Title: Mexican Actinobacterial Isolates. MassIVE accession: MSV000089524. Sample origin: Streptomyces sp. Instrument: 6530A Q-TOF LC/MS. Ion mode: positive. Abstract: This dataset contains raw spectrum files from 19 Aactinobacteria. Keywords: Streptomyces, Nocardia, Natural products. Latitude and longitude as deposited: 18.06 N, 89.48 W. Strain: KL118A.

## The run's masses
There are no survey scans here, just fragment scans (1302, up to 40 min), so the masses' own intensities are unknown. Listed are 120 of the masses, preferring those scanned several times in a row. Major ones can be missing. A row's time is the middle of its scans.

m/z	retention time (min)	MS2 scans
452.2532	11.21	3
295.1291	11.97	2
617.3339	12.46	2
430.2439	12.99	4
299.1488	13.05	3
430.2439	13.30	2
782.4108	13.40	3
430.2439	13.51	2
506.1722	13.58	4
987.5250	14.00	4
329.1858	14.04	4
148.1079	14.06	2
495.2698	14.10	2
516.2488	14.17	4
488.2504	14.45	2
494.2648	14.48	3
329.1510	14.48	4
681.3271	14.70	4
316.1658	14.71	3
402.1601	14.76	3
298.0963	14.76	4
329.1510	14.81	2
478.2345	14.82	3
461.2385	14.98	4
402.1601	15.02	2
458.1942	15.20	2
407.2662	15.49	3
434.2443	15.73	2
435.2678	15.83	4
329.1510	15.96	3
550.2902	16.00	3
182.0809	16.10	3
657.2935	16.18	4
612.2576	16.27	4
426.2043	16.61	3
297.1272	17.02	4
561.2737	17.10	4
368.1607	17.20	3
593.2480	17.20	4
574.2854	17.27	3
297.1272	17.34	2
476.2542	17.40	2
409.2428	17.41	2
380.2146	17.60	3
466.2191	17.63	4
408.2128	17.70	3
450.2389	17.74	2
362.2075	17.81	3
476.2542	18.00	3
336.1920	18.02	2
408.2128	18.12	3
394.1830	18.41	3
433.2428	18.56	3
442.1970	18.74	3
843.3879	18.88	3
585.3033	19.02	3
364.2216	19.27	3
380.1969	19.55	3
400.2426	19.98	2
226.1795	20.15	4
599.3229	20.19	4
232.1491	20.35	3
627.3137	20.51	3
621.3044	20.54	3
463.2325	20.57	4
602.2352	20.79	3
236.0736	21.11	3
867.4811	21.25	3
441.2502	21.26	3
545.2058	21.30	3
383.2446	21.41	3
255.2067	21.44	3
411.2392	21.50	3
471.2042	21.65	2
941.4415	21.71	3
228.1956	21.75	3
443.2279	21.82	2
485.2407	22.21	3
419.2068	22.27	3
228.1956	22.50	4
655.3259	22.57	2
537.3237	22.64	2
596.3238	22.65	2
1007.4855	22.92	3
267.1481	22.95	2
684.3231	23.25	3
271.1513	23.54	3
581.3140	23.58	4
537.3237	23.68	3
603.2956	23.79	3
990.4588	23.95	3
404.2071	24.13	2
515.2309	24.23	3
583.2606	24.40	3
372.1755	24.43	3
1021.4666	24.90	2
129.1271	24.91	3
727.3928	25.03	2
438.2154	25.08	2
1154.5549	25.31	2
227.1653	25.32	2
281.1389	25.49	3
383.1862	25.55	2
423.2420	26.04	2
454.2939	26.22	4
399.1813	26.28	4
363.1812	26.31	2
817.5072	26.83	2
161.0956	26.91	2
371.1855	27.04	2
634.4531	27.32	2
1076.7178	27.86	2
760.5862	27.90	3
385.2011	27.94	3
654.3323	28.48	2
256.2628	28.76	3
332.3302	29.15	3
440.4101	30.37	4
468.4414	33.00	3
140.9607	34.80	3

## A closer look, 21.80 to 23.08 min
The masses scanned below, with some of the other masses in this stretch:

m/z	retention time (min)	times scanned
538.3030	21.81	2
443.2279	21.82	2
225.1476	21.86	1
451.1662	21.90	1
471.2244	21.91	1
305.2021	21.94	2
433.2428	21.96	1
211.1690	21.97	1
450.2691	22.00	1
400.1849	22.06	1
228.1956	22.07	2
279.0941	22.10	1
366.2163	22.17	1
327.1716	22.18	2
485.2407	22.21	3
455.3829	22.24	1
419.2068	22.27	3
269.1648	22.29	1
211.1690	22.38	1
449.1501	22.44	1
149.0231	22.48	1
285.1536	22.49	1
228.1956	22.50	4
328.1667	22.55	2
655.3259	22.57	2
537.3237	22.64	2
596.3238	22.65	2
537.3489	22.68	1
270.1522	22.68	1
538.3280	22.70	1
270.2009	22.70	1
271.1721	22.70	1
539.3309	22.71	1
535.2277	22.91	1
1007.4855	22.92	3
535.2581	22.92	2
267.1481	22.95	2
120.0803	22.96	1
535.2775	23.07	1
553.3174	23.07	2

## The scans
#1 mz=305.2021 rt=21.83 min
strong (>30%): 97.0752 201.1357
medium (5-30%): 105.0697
C21H25N2+; most likely C21H24N2 as [M+H]+. No structure assigned. Estimated probability 0.91.
Peak assignments: 201.1357 C13H17N2+; 105.0697 C8H9+; 97.0752 C5H9N2+

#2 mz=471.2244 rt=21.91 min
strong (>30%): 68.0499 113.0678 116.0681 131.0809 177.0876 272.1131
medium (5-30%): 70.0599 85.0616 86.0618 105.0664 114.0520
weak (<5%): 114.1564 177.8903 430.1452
By mass alone: 116.0681 C5H10NO2+, 68.0499 C4H6N+.

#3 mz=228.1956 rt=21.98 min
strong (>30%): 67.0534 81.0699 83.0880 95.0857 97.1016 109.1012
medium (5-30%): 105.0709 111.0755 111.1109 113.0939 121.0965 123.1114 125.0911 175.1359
Composition C13H26NO2+; not identified further. Estimated probability 1.00.
Peak assignments: 113.0939 C7H13O+; 109.1012 C8H13+; 105.0709 C8H9+; 97.1016 C7H13+; 95.0857 C7H11+; 81.0699 C6H9+; 67.0534 C5H7+

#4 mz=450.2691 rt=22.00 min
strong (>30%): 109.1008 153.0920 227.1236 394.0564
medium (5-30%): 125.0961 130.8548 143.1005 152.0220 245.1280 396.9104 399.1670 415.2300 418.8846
Tentative composition C21H40NO9+. A better scan would help confirm this.

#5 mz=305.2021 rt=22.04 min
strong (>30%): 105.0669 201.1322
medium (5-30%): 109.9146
Tentative composition C21H25N2+.

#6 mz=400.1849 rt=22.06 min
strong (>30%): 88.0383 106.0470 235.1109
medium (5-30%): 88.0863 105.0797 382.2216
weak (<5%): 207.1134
By mass alone: 88.0863 C3H10N3+, 88.0383 C3H6NO2+.

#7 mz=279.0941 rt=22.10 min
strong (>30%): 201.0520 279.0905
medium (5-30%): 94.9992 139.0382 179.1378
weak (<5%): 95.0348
Tentative composition C18H16OP+. A better scan would help confirm this.

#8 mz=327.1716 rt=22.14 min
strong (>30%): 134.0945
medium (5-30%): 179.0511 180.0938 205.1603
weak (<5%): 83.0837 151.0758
Tentative formulas, best first: C16H27N2O3S+, score 0.09.

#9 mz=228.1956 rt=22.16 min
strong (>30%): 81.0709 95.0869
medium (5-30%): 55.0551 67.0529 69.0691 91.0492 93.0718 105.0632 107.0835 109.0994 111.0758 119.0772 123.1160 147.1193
Composition C13H26NO2+; not identified further. A better scan would help confirm this.

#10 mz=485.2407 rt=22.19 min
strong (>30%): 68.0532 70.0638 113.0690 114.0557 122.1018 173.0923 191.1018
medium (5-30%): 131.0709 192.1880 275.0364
By mass alone: 114.0557 C5H8NO2+, 70.0638 C4H8N+. Possible markers: 70.0638 (proline immonium).

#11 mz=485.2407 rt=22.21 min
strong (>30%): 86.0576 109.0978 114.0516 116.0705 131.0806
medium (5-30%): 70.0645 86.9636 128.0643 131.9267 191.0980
By mass alone: 116.0705 C5H10NO2+, 86.0576 C4H8NO+, 70.0645 C4H8N+. Possible markers: 70.0645 (proline immonium).

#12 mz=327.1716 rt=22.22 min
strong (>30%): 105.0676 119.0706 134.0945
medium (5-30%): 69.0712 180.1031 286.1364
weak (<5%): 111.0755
Tentative composition C19H23N2O3+. Estimated probability 0.59.
Peak assignments: 134.0945 C9H12N+; 119.0706 C5H11O3+; 105.0676 C8H9+; 69.0712 C5H9+

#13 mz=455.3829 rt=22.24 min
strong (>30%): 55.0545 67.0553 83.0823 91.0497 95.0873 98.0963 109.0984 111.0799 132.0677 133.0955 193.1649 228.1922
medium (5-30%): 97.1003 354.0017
By mass alone: 98.0963 C6H12N+, 97.1003 C7H13+, 67.0553 C5H7+, 55.0545 C4H7+.

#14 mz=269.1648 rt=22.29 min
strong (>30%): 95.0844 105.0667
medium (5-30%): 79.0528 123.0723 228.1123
Tentatively 1,3-Diphenethylurea, O=C(NCCc1ccccc1)NCCc1ccccc1 (C17H20N2O, [M+H]+). Much of the strong signal is not assigned to this ion.

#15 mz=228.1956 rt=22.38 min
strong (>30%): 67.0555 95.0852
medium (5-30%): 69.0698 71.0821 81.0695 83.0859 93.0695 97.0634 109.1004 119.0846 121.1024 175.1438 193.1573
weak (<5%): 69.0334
Composition C13H26NO2+; not identified further. Estimated probability 1.00.
Peak assignments: 193.1573 C13H21O+ (loss of H2O + NH3); 119.0846 C9H11+; 109.1004 C8H13+; 97.0634 C6H9O+; 95.0852 C7H11+; 93.0695 C7H9+; 83.0859 C6H11+; 81.0695 C6H9+; 69.0698 C5H9+; 69.0334 C4H5O+; 67.0555 C5H7+

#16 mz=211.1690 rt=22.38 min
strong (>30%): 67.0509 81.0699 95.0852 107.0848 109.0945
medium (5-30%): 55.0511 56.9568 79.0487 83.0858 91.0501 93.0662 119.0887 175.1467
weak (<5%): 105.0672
Composition C13H23O2+; not identified further. A better scan would help confirm this. Estimated probability 0.95.
Peak assignments: 175.1467 C13H19+ (loss of 2 H2O); 107.0848 C8H11+; 95.0852 C7H11+; 83.0858 C6H11+; 81.0699 C6H9+

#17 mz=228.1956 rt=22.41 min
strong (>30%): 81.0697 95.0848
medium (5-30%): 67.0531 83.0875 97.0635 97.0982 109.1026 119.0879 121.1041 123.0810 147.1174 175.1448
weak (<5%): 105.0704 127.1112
Composition C13H26NO2+; not identified further. Estimated probability 1.00.
Peak assignments: 147.1174 C11H15+; 127.1112 C8H15O+; 123.0810 C8H11O+; 105.0704 C8H9+; 97.0635 C6H9O+; 95.0848 C7H11+; 81.0697 C6H9+; 67.0531 C5H7+

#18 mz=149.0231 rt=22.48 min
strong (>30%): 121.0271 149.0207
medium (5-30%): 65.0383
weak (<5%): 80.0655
Composition C8H5O3+; not identified further. Estimated probability 1.00.
Peak assignments: 149.0207 C8H5O3+ (precursor); 121.0271 C7H5O2+ (loss of CO); 65.0383 C5H5+ (loss of C3O3)

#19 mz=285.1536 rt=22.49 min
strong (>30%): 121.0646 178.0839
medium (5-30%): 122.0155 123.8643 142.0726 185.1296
Tentative formulas, best first: C11H25O8+, score 0.10.

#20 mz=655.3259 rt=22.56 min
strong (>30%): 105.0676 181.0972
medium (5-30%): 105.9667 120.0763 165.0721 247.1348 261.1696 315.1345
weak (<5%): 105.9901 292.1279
No annotation.

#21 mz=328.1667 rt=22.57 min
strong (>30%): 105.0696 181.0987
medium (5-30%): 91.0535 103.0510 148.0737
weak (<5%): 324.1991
Tentative formulas, best first: C18H22N3O3+, score 0.80. If right, neutral C18H21N3O3, [M+H]+. Under C18H22N3O3+: assigned product ions: 181.0987 C14H13+, 148.0737 C9H10NO+, 105.0696 C8H9+, 103.0510 C3H7N2O2+, 91.0535 C7H7+.

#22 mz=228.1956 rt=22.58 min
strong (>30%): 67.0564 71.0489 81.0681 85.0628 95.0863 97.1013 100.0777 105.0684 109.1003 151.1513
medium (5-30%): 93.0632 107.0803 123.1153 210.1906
Composition C13H26NO2+; not identified further. Estimated probability 0.97.
Peak assignments: 123.1153 C9H15+; 109.1003 C8H13+; 105.0684 C8H9+; 97.1013 C7H13+; 95.0863 C7H11+; 85.0628 C5H9O+; 81.0681 C6H9+; 71.0489 C4H7O+

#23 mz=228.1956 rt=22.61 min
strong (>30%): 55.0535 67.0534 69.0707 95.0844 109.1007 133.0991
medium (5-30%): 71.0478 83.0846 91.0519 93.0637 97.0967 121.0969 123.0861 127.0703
Composition C13H26NO2+; not identified further. Estimated probability 0.98.
Peak assignments: 133.0991 C10H13+; 109.1007 C8H13+; 95.0844 C7H11+; 91.0519 C7H7+; 83.0846 C6H11+; 71.0478 C4H7O+; 69.0707 C5H9+; 67.0534 C5H7+; 55.0535 C4H7+

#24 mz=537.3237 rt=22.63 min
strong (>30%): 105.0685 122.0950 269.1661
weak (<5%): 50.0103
Tentative composition C34H41N4O2+. This ion alone may not settle the call. Estimated probability 0.69.
Peak assignments: 269.1661 C17H21N2O+; 122.0950 C8H12N+; 105.0685 C8H9+

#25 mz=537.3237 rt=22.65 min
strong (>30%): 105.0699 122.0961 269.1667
Tentative composition C34H41N4O2+. This ion alone may not settle the call. Estimated probability 0.73.
Peak assignments: 122.0961 C8H12N+; 105.0699 C8H9+

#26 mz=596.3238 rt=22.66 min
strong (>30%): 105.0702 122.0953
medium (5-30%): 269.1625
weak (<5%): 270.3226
Tentative formulas, best first: C34H46NO8+, score 0.11.

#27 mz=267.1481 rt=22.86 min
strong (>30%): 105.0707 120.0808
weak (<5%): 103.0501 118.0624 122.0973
Tentative composition C17H19N2O+. A better scan would help confirm this. Estimated probability 0.67.
Peak assignments: 122.0973 C8H12N+; 120.0808 C8H10N+; 118.0624 C8H8N+; 105.0707 C8H9+

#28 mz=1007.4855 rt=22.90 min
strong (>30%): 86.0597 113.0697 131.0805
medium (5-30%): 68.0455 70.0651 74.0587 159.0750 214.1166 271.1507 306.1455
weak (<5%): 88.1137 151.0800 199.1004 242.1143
By mass alone: 86.0597 C4H8NO+, 74.0587 C3H8NO+, 70.0651 C4H8N+.

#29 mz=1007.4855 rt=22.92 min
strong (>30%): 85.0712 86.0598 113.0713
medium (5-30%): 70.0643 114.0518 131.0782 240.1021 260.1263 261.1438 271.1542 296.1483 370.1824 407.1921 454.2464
By mass alone: 113.0713 C5H9N2O+, 86.0598 C4H8NO+, 70.0643 C4H8N+. Possible markers: 70.0643 (proline immonium).

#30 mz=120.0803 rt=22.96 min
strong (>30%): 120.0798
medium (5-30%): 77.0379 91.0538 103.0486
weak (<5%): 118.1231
Composition C8H10N+; not identified further. A better scan would help confirm this. Estimated probability 0.95.
Peak assignments: 120.0798 C8H10N+ (precursor); 91.0538 C7H7+ (loss of CH3N); 77.0379 C6H5+ (loss of C2H5N)

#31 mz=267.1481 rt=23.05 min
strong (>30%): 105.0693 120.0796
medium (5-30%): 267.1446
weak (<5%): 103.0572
Tentative composition C17H19N2O+. Estimated probability 0.86.
Peak assignments: 267.1446 C17H19N2O+ (precursor); 120.0796 C8H10N+; 105.0693 C8H9+

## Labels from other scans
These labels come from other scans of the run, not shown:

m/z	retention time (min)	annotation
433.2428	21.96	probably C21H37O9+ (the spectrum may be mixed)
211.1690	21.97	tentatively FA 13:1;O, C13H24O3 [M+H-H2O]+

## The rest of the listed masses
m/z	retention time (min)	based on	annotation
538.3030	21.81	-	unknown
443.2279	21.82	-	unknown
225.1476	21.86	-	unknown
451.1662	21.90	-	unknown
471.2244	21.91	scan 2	unknown
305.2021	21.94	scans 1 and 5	probably C21H24N2 [M+H]+
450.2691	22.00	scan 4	tentatively C21H40NO9+
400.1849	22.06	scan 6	unknown
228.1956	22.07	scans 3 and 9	C13H26NO2+
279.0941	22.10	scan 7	tentatively C18H16OP+
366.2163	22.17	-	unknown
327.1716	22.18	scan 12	tentatively C19H23N2O3+
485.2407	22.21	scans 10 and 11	unknown
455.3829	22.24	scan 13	unknown
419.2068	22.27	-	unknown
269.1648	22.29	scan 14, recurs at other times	tentatively 1,3-Diphenethylurea, C17H20N2O [M+H]+ (the spectrum may be mixed) (perhaps background, or a peak's tail)
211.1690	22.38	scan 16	probably C13H23O2+
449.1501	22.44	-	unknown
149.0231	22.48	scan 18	C8H5O3+
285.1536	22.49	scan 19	unknown
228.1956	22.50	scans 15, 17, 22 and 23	C13H26NO2+
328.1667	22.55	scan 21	unknown
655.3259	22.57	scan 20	unknown
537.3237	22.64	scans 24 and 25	tentatively C34H41N4O2+
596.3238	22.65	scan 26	unknown
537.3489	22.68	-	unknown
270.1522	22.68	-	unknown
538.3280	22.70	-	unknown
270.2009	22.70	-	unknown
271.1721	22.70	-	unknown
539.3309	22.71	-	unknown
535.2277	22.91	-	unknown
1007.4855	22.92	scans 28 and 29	unknown
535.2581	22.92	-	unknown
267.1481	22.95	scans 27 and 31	tentatively C17H19N2O+
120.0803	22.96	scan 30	probably C8H10N+
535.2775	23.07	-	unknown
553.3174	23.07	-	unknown